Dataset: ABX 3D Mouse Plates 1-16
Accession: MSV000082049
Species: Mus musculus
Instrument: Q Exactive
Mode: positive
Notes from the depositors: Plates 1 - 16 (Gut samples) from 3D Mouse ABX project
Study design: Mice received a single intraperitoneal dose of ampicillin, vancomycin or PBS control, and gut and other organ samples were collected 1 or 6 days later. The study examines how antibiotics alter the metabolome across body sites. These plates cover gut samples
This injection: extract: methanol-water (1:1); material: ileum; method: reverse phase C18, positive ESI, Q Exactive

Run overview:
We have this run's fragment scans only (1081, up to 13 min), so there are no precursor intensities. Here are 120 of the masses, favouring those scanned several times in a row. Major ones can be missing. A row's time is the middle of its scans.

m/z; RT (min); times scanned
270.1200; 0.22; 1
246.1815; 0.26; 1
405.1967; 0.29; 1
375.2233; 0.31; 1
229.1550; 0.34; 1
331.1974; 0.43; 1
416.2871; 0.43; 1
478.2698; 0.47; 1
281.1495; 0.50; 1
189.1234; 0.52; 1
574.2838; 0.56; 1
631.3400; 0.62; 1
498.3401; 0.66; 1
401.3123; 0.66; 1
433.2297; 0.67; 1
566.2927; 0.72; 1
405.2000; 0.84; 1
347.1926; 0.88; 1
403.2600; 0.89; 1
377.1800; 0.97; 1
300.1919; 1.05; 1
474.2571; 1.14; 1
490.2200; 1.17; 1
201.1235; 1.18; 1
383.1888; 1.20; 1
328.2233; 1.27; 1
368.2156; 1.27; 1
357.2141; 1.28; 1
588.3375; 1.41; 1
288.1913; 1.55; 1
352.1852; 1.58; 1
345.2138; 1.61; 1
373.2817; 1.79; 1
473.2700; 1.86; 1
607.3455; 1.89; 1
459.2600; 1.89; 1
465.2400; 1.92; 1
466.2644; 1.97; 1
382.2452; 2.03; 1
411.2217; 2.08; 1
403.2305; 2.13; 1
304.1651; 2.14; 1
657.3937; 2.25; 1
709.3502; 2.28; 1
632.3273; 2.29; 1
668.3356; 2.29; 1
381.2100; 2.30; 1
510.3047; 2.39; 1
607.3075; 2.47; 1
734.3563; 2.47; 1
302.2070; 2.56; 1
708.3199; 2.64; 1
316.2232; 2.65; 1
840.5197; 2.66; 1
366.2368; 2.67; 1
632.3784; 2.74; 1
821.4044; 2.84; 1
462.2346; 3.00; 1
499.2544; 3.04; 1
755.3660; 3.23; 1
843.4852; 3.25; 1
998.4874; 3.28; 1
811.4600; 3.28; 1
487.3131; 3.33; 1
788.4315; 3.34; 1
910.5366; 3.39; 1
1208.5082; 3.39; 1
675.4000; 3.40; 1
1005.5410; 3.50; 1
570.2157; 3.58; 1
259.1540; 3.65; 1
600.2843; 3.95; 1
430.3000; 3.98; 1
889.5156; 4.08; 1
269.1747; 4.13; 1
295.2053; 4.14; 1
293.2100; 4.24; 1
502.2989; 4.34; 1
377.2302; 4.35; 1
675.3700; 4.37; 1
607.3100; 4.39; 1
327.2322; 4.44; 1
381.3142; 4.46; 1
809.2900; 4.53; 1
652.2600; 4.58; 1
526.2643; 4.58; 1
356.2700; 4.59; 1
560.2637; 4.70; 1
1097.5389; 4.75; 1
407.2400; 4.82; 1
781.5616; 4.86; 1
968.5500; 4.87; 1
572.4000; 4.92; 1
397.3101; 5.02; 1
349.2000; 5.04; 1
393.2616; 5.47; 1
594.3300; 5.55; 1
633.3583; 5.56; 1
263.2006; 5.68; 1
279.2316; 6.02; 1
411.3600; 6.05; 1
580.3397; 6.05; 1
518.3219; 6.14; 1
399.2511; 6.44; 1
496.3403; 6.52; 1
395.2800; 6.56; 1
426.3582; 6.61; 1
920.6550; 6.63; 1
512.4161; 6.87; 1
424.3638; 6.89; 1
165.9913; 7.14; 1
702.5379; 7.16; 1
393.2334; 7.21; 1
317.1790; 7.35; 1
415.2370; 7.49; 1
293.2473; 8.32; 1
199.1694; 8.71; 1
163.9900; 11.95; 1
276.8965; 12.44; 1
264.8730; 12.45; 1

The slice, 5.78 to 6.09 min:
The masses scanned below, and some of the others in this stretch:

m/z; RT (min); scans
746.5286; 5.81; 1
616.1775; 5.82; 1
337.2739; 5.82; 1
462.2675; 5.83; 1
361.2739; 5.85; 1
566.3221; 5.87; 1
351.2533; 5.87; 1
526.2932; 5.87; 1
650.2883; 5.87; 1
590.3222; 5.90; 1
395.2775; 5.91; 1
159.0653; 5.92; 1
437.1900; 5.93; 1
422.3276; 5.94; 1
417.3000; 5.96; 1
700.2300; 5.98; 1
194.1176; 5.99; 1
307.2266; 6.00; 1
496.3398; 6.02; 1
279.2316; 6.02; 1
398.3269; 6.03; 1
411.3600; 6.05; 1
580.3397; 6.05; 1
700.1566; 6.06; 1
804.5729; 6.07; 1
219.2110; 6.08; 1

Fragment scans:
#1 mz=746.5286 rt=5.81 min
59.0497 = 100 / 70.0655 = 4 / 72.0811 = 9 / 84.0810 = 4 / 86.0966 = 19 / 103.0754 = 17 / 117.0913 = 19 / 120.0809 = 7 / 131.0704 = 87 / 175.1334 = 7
Best ion formula, uncertain: C36H76NO14+.
Peak assignments: 59.0497: C3H7O+; 103.0754: C5H11O2+; 117.0913: C6H13O2+; 131.0704: C6H11O3+; 175.1334: C9H19O3+

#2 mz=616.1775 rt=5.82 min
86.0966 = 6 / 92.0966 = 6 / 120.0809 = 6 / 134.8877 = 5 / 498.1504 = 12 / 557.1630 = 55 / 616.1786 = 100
Ranked ion formulas (unconfirmed): C28H30N3O13+ 0.22. Fragments with one fitting formula: 120.0809 C8H10N+, 86.0966 C5H12N+.

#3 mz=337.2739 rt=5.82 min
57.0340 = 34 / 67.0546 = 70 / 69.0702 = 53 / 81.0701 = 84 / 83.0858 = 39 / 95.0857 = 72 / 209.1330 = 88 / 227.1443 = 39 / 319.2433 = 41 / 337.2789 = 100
Fragments with one fitting formula: 95.0857 C7H11+, 83.0858 C6H11+, 81.0701 C6H9+, 69.0702 C5H9+, 67.0546 C5H7+, 57.0340 C3H5O+.

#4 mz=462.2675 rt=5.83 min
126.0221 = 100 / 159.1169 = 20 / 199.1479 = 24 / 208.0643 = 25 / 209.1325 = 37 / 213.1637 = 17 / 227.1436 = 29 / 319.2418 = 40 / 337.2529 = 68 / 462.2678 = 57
Best ion formula, uncertain: C26H40NO4S+.
Peak assignments: 126.0221: C2H8NO3S+; 159.1169: C12H15+; 199.1479: C15H19+; 208.0643: C7H14NO4S+; 209.1325: C16H17+; 213.1637: C16H21+; 227.1436: C16H19O+; 319.2418: C24H31+; 337.2529: C24H33O+ loss of C2H7NO3S; 462.2678: precursor

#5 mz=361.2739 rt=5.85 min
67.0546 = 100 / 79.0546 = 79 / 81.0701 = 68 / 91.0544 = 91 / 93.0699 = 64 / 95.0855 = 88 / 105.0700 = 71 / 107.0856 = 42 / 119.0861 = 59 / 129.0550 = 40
Composition C23H37O3+; not identified further.
Peak assignments: 67.0546: C5H7+; 79.0546: C6H7+; 81.0701: C6H9+; 91.0544: C7H7+; 93.0699: C7H9+; 95.0855: C7H11+; 105.0700: C8H9+; 107.0856: C8H11+; 119.0861: C9H11+; 129.0550: C6H9O3+

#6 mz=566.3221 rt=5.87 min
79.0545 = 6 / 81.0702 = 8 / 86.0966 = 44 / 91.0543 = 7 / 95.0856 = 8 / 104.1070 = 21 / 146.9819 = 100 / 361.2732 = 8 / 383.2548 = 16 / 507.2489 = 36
C28H50NNaO7P+; most likely C28H50NO7P as [M+Na]+. No structure assigned. Class: Glycerophospholipids.
Peak assignments: 79.0545: C6H7+; 81.0702: C6H9+; 86.0966: C5H12N+; 91.0543: C7H7+; 95.0856: C7H11+; 104.1070: C5H14NO+; 146.9819: C2H5NaO4P+; 507.2489: C25H41NaO7P+ loss of C3H9N

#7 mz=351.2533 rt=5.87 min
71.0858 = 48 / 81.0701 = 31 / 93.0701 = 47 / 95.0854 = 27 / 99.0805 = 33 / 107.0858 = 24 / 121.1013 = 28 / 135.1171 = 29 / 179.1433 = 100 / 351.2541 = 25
Composition C21H35O4+; not identified further.
Peak assignments: 71.0858: C5H11+; 81.0701: C6H9+; 93.0701: C7H9+; 95.0854: C7H11+; 99.0805: C6H11O+; 107.0858: C8H11+; 121.1013: C9H13+; 135.1171: C10H15+; 179.1433: C12H19O+ loss of C9H16O3; 351.2541: precursor

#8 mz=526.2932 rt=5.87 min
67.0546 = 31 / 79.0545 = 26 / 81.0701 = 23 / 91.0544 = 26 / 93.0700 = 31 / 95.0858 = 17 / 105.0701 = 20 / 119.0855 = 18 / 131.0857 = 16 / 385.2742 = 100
Lipid: LPE 22:6 (C27H44NO7P, [M+H]+). Double-bond position and branching are not determined.
Peak assignments: 67.0546: C5H7+; 79.0545: C6H7+; 81.0701: C6H9+; 91.0544: C7H7+; 93.0700: C7H9+; 95.0858: C7H11+; 105.0701: C8H9+; 119.0855: C9H11+; 131.0857: C10H11+; 385.2742: C25H37O3+ loss of C2H8NO4P

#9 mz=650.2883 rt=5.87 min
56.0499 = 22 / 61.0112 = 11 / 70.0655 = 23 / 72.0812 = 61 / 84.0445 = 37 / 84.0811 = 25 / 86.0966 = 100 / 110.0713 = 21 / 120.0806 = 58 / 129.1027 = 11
Fragments with one fitting formula: 120.0806 C8H10N+, 110.0713 C5H8N3+, 86.0966 C5H12N+, 84.0811 C5H10N+, 84.0445 C4H6NO+, 72.0812 C4H10N+, 70.0655 C4H8N+, 56.0499 C3H6N+. Commonly read as 120.0806 (phenylalanine immonium), 110.0713 (histidine immonium), 86.0966 (leucine or isoleucine immonium), though other structures fit.

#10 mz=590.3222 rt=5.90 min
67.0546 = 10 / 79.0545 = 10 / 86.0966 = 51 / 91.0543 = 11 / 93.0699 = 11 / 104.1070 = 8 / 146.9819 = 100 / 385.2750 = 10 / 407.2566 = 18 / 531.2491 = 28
A weak lead: LPC 22:6, C30H50NO7P, [M+Na]+.
Peak assignments: 67.0546: C5H7+; 79.0545: C6H7+; 86.0966: C5H12N+; 91.0543: C7H7+; 93.0699: C7H9+; 104.1070: C5H14NO+; 146.9819: C2H5NaO4P+; 385.2750: C25H37O3+; 531.2491: C27H41NaO7P+ loss of C3H9N

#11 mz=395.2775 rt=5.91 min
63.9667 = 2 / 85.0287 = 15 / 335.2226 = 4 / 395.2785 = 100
Best ion formula, uncertain: C23H39O5+. This ion alone may not settle the call.
Peak assignments: 85.0287: C4H5O2+; 335.2226: C20H31O4+ loss of C3H8O; 395.2785: precursor

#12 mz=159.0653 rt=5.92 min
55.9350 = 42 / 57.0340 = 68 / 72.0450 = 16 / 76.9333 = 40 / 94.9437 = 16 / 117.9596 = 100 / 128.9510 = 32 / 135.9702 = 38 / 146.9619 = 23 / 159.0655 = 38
C7H11O4+; most likely C7H10O4 as [M+H]+. No structure assigned.

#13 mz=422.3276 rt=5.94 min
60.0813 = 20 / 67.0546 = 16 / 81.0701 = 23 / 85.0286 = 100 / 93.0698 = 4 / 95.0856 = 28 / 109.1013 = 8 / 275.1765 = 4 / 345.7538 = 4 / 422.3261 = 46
Composition C25H44NO4+; not identified further. Class: Fatty Acyls.
Peak assignments: 60.0813: C3H10N+; 67.0546: C5H7+; 81.0701: C6H9+; 85.0286: C4H5O2+; 95.0856: C7H11+; 109.1013: C8H13+; 422.3261: precursor

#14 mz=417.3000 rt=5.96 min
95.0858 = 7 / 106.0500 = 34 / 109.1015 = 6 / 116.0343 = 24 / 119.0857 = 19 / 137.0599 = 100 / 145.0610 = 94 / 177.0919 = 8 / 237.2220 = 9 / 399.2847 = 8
Fragments with one fitting formula: 145.0610 C5H9N2O3+, 119.0857 C9H11+, 116.0343 C4H6NO3+, 109.1015 C8H13+, 106.0500 C3H8NO3+, 95.0858 C7H11+.

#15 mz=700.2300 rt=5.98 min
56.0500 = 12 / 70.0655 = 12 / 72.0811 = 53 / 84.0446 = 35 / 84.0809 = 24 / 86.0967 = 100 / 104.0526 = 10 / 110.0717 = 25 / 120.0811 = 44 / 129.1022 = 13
Fragments with one fitting formula: 120.0811 C8H10N+, 110.0717 C5H8N3+, 86.0967 C5H12N+, 84.0809 C5H10N+, 84.0446 C4H6NO+, 72.0811 C4H10N+, 70.0655 C4H8N+, 56.0500 C3H6N+. Commonly read as 120.0811 (phenylalanine immonium), 110.0717 (histidine immonium), 86.0967 (leucine or isoleucine immonium), though other structures fit.

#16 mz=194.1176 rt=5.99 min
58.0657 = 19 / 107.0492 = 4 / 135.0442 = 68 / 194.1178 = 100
Tentatively (4-carboxyphenyl)methyl-trimethylazanium, C[N+](C)(C)Cc1ccc(C(=O)O)cc1 (C11H16NO2, [M]+).
Structure candidates for C11H16NO2 [M]+, most likely first: (4-carboxyphenyl)methyl-trimethylazanium, C[N+](C)(C)Cc1ccc(C(=O)O)cc1 (0.58); (3-carboxyphenyl)methyl-trimethylazanium, C[N+](C)(C)Cc1cccc(C(=O)O)c1 (0.06); not listed (0.36)
Peak assignments: 58.0657: C3H8N+ loss of C8H8O2; 107.0492: C7H7O+ loss of C4H9NO; 135.0442: C8H7O2+ loss of C3H9N; 194.1178: precursor

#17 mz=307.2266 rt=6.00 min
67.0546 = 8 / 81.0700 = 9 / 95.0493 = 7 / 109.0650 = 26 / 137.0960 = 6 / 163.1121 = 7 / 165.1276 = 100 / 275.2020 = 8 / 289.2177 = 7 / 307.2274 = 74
Composition C19H31O3+; not identified further.
Peak assignments: 67.0546: C5H7+; 81.0700: C6H9+; 95.0493: C6H7O+; 109.0650: C7H9O+ loss of C12H22O2; 137.0960: C9H13O+ loss of C10H18O2; 163.1121: C11H15O+ loss of C8H16O2; 165.1276: C11H17O+ loss of C8H14O2; 275.2020: C18H27O2+ loss of CH4O; 289.2177: C19H29O2+ loss of H2O; 307.2274: precursor

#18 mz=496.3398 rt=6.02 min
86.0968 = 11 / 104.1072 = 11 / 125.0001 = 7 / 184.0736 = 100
Level 3: LPC 16:0 | C24H50NO7P | [M+H]+. Branching and the place of the chain on the backbone are not determined.
Peak assignments: 86.0968: C5H12N+; 104.1072: C5H14NO+; 125.0001: C2H6O4P+; 184.0736: C5H15NO4P+

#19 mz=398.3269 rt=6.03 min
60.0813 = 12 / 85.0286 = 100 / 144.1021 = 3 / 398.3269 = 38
Composition C23H44NO4+; not identified further. Class: Fatty Acyls.
Peak assignments: 60.0813: C3H10N+; 85.0286: C4H5O2+; 398.3269: precursor

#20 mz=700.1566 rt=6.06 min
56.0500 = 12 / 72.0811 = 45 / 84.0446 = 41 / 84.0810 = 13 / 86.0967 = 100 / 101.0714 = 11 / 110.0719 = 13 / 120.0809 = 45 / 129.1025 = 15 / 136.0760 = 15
Fragments with one fitting formula: 136.0760 C8H10NO+, 120.0809 C8H10N+, 101.0714 C4H9N2O+, 86.0967 C5H12N+, 84.0810 C5H10N+, 84.0446 C4H6NO+, 72.0811 C4H10N+, 56.0500 C3H6N+. Commonly read as 120.0809 (phenylalanine immonium), 86.0967 (leucine or isoleucine immonium), 84.0446 (glutamate or glutamine fragment), though other structures fit.

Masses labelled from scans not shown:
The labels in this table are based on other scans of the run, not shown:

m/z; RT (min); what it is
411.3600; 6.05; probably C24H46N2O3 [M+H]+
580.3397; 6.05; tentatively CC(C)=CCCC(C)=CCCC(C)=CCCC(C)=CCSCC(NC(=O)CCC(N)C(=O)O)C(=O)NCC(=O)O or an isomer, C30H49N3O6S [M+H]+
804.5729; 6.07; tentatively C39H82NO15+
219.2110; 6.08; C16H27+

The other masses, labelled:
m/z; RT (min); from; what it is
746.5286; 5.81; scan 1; tentatively C36H76NO14+
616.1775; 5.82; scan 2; unassigned
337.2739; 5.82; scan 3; unassigned
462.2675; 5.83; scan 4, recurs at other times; tentatively C26H40NO4S+ (perhaps background, or a peak's tail)
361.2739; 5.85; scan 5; C23H37O3+
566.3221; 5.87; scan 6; probably C28H50NO7P [M+Na]+
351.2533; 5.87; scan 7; C21H35O4+
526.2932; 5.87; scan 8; LPE 22:6, C27H44NO7P [M+H]+
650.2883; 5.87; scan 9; unassigned
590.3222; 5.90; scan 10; tentatively LPC 22:6, C30H50NO7P [M+Na]+
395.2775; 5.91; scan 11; tentatively C23H39O5+
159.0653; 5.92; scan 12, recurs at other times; probably C7H10O4 [M+H]+ (perhaps background, or a peak's tail)
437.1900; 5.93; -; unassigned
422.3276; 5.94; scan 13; C25H44NO4+
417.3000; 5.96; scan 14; unassigned
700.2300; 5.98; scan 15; unassigned
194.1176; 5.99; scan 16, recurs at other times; tentatively (4-carboxyphenyl)methyl-trimethylazanium, C11H16NO2 [M]+, usually a lab contaminant (perhaps background, or a peak's tail)
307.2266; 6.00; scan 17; C19H31O3+
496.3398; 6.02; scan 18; LPC 16:0, C24H50NO7P [M+H]+
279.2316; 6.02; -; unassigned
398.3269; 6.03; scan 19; C23H44NO4+
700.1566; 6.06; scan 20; unassigned